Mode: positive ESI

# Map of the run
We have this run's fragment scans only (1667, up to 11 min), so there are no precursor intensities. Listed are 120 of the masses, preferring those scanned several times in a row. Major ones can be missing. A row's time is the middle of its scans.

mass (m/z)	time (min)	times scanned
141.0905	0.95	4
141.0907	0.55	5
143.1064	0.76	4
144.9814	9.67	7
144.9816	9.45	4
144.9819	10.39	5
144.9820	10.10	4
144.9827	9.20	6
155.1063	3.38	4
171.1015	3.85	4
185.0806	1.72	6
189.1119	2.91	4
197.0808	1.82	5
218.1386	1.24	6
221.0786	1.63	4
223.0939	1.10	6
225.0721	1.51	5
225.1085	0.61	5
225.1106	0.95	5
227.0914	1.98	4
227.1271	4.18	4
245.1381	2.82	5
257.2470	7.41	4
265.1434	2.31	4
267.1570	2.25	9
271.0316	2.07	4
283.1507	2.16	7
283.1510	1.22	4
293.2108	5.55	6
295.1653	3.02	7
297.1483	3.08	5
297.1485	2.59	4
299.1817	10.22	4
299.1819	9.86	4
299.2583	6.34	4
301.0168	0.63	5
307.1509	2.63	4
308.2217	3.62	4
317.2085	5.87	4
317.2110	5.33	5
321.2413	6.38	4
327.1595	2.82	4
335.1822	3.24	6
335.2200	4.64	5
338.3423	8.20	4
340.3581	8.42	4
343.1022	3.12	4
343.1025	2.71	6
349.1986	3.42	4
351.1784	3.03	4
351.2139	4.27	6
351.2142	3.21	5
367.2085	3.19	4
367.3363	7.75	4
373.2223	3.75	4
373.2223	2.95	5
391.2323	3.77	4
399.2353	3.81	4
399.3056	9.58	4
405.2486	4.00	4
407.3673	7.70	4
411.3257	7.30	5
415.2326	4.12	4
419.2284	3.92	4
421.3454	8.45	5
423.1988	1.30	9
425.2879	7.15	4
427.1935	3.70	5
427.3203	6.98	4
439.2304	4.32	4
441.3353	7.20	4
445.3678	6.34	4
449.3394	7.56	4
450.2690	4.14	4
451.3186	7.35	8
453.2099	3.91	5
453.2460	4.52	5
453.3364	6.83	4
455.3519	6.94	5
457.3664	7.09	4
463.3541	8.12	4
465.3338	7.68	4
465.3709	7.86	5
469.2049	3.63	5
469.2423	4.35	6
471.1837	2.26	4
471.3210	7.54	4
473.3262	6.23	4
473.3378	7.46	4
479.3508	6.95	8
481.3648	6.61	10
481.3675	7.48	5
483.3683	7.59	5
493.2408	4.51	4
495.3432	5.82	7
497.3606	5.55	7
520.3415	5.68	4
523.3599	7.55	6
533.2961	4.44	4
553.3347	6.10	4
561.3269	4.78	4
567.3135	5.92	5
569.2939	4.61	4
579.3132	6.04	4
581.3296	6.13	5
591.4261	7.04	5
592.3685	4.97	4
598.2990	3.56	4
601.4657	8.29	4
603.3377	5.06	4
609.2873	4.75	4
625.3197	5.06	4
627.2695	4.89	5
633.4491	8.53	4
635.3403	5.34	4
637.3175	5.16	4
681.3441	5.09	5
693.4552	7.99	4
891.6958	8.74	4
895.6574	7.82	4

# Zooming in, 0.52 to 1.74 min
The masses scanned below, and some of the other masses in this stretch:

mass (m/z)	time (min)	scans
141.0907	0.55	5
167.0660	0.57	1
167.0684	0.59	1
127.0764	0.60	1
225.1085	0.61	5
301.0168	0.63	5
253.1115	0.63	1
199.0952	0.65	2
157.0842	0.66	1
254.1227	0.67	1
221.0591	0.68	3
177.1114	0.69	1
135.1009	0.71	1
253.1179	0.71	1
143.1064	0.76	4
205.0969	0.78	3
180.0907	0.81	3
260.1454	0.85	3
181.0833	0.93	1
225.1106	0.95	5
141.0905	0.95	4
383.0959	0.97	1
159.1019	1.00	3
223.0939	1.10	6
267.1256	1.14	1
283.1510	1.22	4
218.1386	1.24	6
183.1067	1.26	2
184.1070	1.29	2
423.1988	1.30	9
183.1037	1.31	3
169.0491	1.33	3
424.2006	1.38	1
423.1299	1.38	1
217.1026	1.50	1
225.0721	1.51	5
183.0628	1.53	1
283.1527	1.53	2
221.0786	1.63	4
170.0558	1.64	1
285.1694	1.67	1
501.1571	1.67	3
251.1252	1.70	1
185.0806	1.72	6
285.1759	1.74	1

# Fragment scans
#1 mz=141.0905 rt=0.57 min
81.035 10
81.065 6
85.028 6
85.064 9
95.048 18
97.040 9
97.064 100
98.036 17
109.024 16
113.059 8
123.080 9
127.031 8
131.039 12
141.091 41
Composition C8H13O2+; not identified further. Confidence 1.00.
Peak assignments: 85.028 C4H5O2+; 85.064 C5H9O+; 95.048 C6H7O+; 97.064 C6H9O+; 113.059 C6H9O2+; 123.080 C8H11O+; 141.091 C8H13O2+ precursor

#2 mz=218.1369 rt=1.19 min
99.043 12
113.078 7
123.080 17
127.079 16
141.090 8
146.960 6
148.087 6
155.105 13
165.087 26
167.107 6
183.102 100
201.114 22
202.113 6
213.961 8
No confident formula. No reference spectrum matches.

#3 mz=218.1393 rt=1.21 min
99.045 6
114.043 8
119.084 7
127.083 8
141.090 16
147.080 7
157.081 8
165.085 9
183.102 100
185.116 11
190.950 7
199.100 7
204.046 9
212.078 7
Ion C10H20NO4+, likely [M+NH4]+ of C10H16O4; structure open. A better scan would help confirm this. Confidence 0.90.
Chance of each structure for C10H16O4 [M+NH4]+: 6,9-dioxo-decanoic acid, CC(=O)CCC(=O)CCCCC(=O)O 29%; 2-[1-(carboxymethyl)cyclohexyl]acetic acid, O=C(O)CC1(CC(=O)O)CCCCC1 4%; other 67%
Peak assignments: 141.090 C8H13O2+; 147.080 C10H11O+; 183.102 C10H15O3+

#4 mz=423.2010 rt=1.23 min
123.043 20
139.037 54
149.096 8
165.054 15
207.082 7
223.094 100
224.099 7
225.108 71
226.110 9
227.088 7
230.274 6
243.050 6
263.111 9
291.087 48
Appears at about the same time as scan 3, and the two masses fit one molecule, C10H16O4, as [M+NH4]+ there and [2M+Na]+ here. The ion is then C20H32NaO8+.
Peak assignments: 139.037 C5H8NaO3+; 149.096 C10H13O+; 165.054 C9H9O3+; 223.094 C10H16NaO4+; 227.088 C9H16NaO5+; 243.050 C10H11O7+; 263.111 C11H19O7+

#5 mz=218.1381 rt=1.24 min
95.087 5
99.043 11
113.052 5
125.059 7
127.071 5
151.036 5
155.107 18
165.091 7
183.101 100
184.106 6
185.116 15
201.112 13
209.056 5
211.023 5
Ion C10H20NO4+, likely [M+NH4]+ of C10H16O4; structure open. Confidence 0.94.
Chance of each structure for C10H16O4 [M+NH4]+: 6,9-dioxo-decanoic acid, CC(=O)CCC(=O)CCCCC(=O)O 6%; 2-[1-(carboxymethyl)cyclohexyl]acetic acid, O=C(O)CC1(CC(=O)O)CCCCC1 4%; CC12CCC3(C)C(C)(OOC3(C)O1)O2 4%; other 86%
Peak assignments: 99.043 C5H7O2+; 125.059 C7H9O2+; 155.107 C9H15O2+; 165.091 C10H13O2+; 183.101 C10H15O3+; 201.112 C10H17O4+

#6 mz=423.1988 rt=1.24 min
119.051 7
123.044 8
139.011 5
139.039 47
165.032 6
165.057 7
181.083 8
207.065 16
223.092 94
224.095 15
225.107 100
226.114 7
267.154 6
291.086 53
Elutes with scan 3, and the two masses fit one molecule, C10H16O4, as [M+NH4]+ there and [2M+Na]+ here. That would make the ion C20H32NaO8+.

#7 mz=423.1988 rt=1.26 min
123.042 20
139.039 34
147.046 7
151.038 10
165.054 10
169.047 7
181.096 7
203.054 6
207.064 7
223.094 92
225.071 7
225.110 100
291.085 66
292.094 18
Comes out with scan 3, and the two masses fit one molecule, C10H16O4, as [M+NH4]+ there and [2M+Na]+ here. The ion is then C20H32NaO8+.
Peak assignments: 123.042 C5H8NaO2+; 139.039 C7H7O3+; 151.038 C8H7O3+; 165.054 C9H9O3+; 169.047 C6H10NaO4+; 203.054 C8H11O6+; 223.094 C10H16NaO4+; 225.110 C10H18NaO4+

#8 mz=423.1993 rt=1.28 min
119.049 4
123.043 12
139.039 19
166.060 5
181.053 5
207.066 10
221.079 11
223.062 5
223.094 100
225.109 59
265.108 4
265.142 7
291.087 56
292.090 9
Appears at about the same time as scan 3, and together they fit one molecule, C10H16O4, as [M+NH4]+ there and [2M+Na]+ here. So this ion is probably C20H32NaO8+.
Peak assignments: 123.043 C7H7O2+; 139.039 C7H7O3+; 223.094 C10H16NaO4+; 225.109 C10H18NaO4+; 265.142 C13H22NaO4+

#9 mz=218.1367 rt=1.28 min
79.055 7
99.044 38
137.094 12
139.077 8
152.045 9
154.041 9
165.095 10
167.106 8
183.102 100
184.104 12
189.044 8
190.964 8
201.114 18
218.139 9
By mass alone: 99.044 C5H7O2+. No confident formula. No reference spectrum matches.

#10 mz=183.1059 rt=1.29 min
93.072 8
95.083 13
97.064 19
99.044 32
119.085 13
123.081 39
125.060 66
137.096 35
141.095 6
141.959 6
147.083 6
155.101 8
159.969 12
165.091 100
No confident formula. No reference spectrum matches.

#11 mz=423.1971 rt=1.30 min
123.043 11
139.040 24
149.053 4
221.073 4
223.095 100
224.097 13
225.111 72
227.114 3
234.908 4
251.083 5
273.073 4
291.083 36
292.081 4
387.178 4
Elutes with scan 3, and together they fit one molecule, C10H16O4, as [M+NH4]+ there and [2M+Na]+ here. So this ion is probably C20H32NaO8+.
Peak assignments: 223.095 C10H16NaO4+; 225.111 C12H17O4+; 291.083 C13H16NaO6+

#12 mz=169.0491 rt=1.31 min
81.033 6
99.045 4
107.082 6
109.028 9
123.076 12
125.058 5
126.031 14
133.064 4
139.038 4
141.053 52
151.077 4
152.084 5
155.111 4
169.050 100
Composition C8H9O4+; not identified further. A better scan would help confirm this.

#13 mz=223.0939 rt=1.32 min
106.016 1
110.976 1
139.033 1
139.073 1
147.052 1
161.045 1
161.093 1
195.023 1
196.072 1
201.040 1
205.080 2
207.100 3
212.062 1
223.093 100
Ion formula probably C10H16NaO4+.

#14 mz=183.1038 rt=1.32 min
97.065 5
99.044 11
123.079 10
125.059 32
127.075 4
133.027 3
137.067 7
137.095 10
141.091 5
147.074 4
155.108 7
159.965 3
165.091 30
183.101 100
Neutral losses: CO to 155.108. By mass alone: 141.091 C8H13O2+, 99.044 C5H7O2+, 97.065 C6H9O+. No confident formula. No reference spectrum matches.

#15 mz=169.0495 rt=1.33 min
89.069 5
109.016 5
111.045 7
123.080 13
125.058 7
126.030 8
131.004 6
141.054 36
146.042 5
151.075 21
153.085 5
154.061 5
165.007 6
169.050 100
Ion C8H9O4+, likely [M+H]+ of C8H8O4; structure open.

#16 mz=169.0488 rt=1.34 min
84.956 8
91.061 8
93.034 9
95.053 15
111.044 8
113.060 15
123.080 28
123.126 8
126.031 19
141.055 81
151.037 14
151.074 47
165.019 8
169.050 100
Ion C8H9O4+, likely [M+H]+ of C8H8O4; structure open. A better scan would help confirm this. Confidence 0.91.
Chance of each structure for C8H8O4 [M+H]+: 2,6-Dimethoxyquinone, COC1=CC(=O)C=C(OC)C1=O 16%; 2,5-Dimethoxy-1,4-benzoquinone, COC1=CC(=O)C(OC)=CC1=O 12%; 4,5-dimethoxycyclohexa-3,5-diene-1,2-dione, COC1=CC(=O)C(=O)C=C1OC 5%; 3,5-dimethoxycyclohexa-3,5-diene-1,2-dione, COC1=CC(=O)C(=O)C(OC)=C1 3%; other 64%
Peak assignments: 111.044 C6H7O2+; 113.060 C6H9O2+; 126.031 C6H6O3+•; 141.055 C7H9O3+; 169.050 C8H9O4+ precursor

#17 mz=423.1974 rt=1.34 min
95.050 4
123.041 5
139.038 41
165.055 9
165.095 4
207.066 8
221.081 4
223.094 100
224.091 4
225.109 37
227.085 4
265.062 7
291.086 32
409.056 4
Elutes with scan 3, and the two masses fit one molecule, C10H16O4, as [M+NH4]+ there and [2M+Na]+ here. So this ion is probably C20H32NaO8+.
Peak assignments: 123.041 C5H8NaO2+; 165.055 C9H9O3+; 207.066 C11H11O4+; 221.081 C12H13O4+; 223.094 C10H16NaO4+; 225.109 C10H18NaO4+; 227.085 C18H11+

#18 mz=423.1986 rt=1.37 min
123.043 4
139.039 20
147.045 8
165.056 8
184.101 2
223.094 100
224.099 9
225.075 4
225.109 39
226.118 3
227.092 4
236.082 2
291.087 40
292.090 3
Comes out with scan 3, and the two masses fit one molecule, C10H16O4, as [M+NH4]+ there and [2M+Na]+ here. That would make the ion C20H32NaO8+.
Peak assignments: 123.043 C7H7O2+; 139.039 C7H7O3+; 147.045 C9H7O2+; 223.094 C10H16NaO4+; 225.075 C11H13O5+; 225.109 C10H18NaO4+; 227.092 C11H15O5+

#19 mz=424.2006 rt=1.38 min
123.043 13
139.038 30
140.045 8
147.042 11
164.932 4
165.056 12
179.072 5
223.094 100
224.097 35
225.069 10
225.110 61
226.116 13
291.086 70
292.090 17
Ion formula probably C20H32NaO8+. The selected precursor is its M+1 isotope peak. Confidence 0.71.

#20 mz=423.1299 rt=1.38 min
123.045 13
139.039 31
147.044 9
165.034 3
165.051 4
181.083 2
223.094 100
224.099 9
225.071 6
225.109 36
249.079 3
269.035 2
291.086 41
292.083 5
Ion formula probably C20H23O10+. Much of the strong signal is not assigned to this ion.

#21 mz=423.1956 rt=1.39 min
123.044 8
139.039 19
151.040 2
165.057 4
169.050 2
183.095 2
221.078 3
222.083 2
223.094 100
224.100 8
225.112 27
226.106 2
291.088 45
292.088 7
Appears at about the same time as scan 3, and the two masses fit one molecule, C10H16O4, as [M+NH4]+ there and [2M+Na]+ here. From this scan alone: By mass alone: 139.039 C7H7O3+, 123.044 C7H7O2+. No confident formula. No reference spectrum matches.

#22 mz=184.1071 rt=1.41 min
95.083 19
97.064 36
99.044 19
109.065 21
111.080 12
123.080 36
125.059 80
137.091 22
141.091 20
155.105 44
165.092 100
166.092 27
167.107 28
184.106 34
Ion formula probably C8H14N3O2+. A better scan would help confirm this.

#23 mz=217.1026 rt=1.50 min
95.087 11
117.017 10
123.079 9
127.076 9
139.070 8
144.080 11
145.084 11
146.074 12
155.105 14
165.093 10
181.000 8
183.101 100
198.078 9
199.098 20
By mass alone: 127.076 C7H11O2+. No confident formula. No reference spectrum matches.

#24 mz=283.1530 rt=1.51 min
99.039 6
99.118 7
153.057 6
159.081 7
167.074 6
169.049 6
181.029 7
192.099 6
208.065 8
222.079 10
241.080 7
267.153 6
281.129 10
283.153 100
Ion formula probably C15H23O5+. A better scan would help confirm this.

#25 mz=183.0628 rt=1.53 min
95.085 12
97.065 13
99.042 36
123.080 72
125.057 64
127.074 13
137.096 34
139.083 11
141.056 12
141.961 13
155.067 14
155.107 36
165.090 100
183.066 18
Ion formula probably C7H12NaO4+.

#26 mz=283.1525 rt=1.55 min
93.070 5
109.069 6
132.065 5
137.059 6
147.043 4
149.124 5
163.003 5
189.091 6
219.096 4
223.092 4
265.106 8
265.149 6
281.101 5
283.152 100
Ion formula probably C15H23O5+. A better scan would help confirm this.

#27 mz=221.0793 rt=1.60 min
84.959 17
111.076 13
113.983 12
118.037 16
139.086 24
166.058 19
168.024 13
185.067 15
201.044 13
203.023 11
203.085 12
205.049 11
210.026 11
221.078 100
Ion formula probably C10H14NaO4+. A better scan would help confirm this. Much of the strong signal is not assigned to this ion.

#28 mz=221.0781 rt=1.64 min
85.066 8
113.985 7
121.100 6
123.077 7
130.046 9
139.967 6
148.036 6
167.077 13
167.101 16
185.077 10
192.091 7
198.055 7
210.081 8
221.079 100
Ion formula probably C10H14NaO4+. A better scan would help confirm this.

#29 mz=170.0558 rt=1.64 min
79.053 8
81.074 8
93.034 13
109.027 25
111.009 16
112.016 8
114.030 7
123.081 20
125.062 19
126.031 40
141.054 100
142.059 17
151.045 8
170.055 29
No confident formula. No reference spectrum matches.

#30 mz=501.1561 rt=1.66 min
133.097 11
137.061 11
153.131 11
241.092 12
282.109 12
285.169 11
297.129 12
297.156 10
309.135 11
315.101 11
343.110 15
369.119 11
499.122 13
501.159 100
Ion formula probably C20H30NaO13+. A better scan would help confirm this.

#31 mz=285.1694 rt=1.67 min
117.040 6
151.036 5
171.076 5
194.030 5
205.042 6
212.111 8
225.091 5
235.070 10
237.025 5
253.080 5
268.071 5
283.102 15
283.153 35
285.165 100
No confident formula. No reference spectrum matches.

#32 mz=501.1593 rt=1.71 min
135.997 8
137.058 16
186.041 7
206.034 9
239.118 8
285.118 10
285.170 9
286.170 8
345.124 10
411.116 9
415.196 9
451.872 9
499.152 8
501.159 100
Ion formula probably C20H30NaO13+. A better scan would help confirm this.

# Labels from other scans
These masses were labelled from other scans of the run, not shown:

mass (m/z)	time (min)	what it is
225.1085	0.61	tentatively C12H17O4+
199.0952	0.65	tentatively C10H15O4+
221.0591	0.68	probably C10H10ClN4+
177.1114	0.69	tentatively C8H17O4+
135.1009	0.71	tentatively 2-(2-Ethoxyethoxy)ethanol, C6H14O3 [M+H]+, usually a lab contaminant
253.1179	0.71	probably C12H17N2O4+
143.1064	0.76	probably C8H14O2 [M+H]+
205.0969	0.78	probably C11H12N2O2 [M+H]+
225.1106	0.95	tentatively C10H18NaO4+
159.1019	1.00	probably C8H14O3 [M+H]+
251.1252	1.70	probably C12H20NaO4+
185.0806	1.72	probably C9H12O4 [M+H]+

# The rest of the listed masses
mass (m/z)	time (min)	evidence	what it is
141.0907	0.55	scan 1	C8H13O2+
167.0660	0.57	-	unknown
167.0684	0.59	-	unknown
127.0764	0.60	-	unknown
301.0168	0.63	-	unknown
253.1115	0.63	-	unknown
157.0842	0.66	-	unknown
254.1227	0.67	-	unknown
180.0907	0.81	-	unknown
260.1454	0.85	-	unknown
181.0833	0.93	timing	probably [M+Na]+ of the molecule that gives 159.1019 (C8H14O3)
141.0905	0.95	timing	probably [M+H-H2O]+ of the molecule that gives 159.1019 (C8H14O3)
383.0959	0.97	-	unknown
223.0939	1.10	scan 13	tentatively C10H16NaO4+
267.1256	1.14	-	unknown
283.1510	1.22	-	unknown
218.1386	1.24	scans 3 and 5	probably C10H16O4 [M+NH4]+
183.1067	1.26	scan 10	unknown
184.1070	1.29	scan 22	tentatively C8H14N3O2+
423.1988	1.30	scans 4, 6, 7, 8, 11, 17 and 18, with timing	probably [2M+Na]+ of the molecule that gives 218.1386 (C10H16O4)
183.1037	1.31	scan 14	unknown
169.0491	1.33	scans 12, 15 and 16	probably C8H8O4 [M+H]+
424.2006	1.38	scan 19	perhaps an isotope peak of C20H32NaO8+
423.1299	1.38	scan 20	tentatively C20H23O10+ (the spectrum may be mixed)
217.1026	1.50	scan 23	unknown
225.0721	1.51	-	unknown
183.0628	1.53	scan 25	tentatively C7H12NaO4+
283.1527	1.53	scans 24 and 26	tentatively C15H23O5+
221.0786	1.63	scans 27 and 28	tentatively C10H14NaO4+ (the spectrum may be mixed)
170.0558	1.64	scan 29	unknown
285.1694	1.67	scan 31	unknown
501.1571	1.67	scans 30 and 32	tentatively C20H30NaO13+
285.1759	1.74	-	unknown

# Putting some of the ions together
- At 1.00 min, 3 masses probably come from one molecule, C8H14O3: 159.1019 [M+H]+, 181.0833 [M+Na]+ and 141.0905 [M+H-H2O]+.
- At 1.24 min, 2 masses probably come from one molecule, C10H16O4: 218.1386 [M+NH4]+ and 423.1988 [2M+Na]+.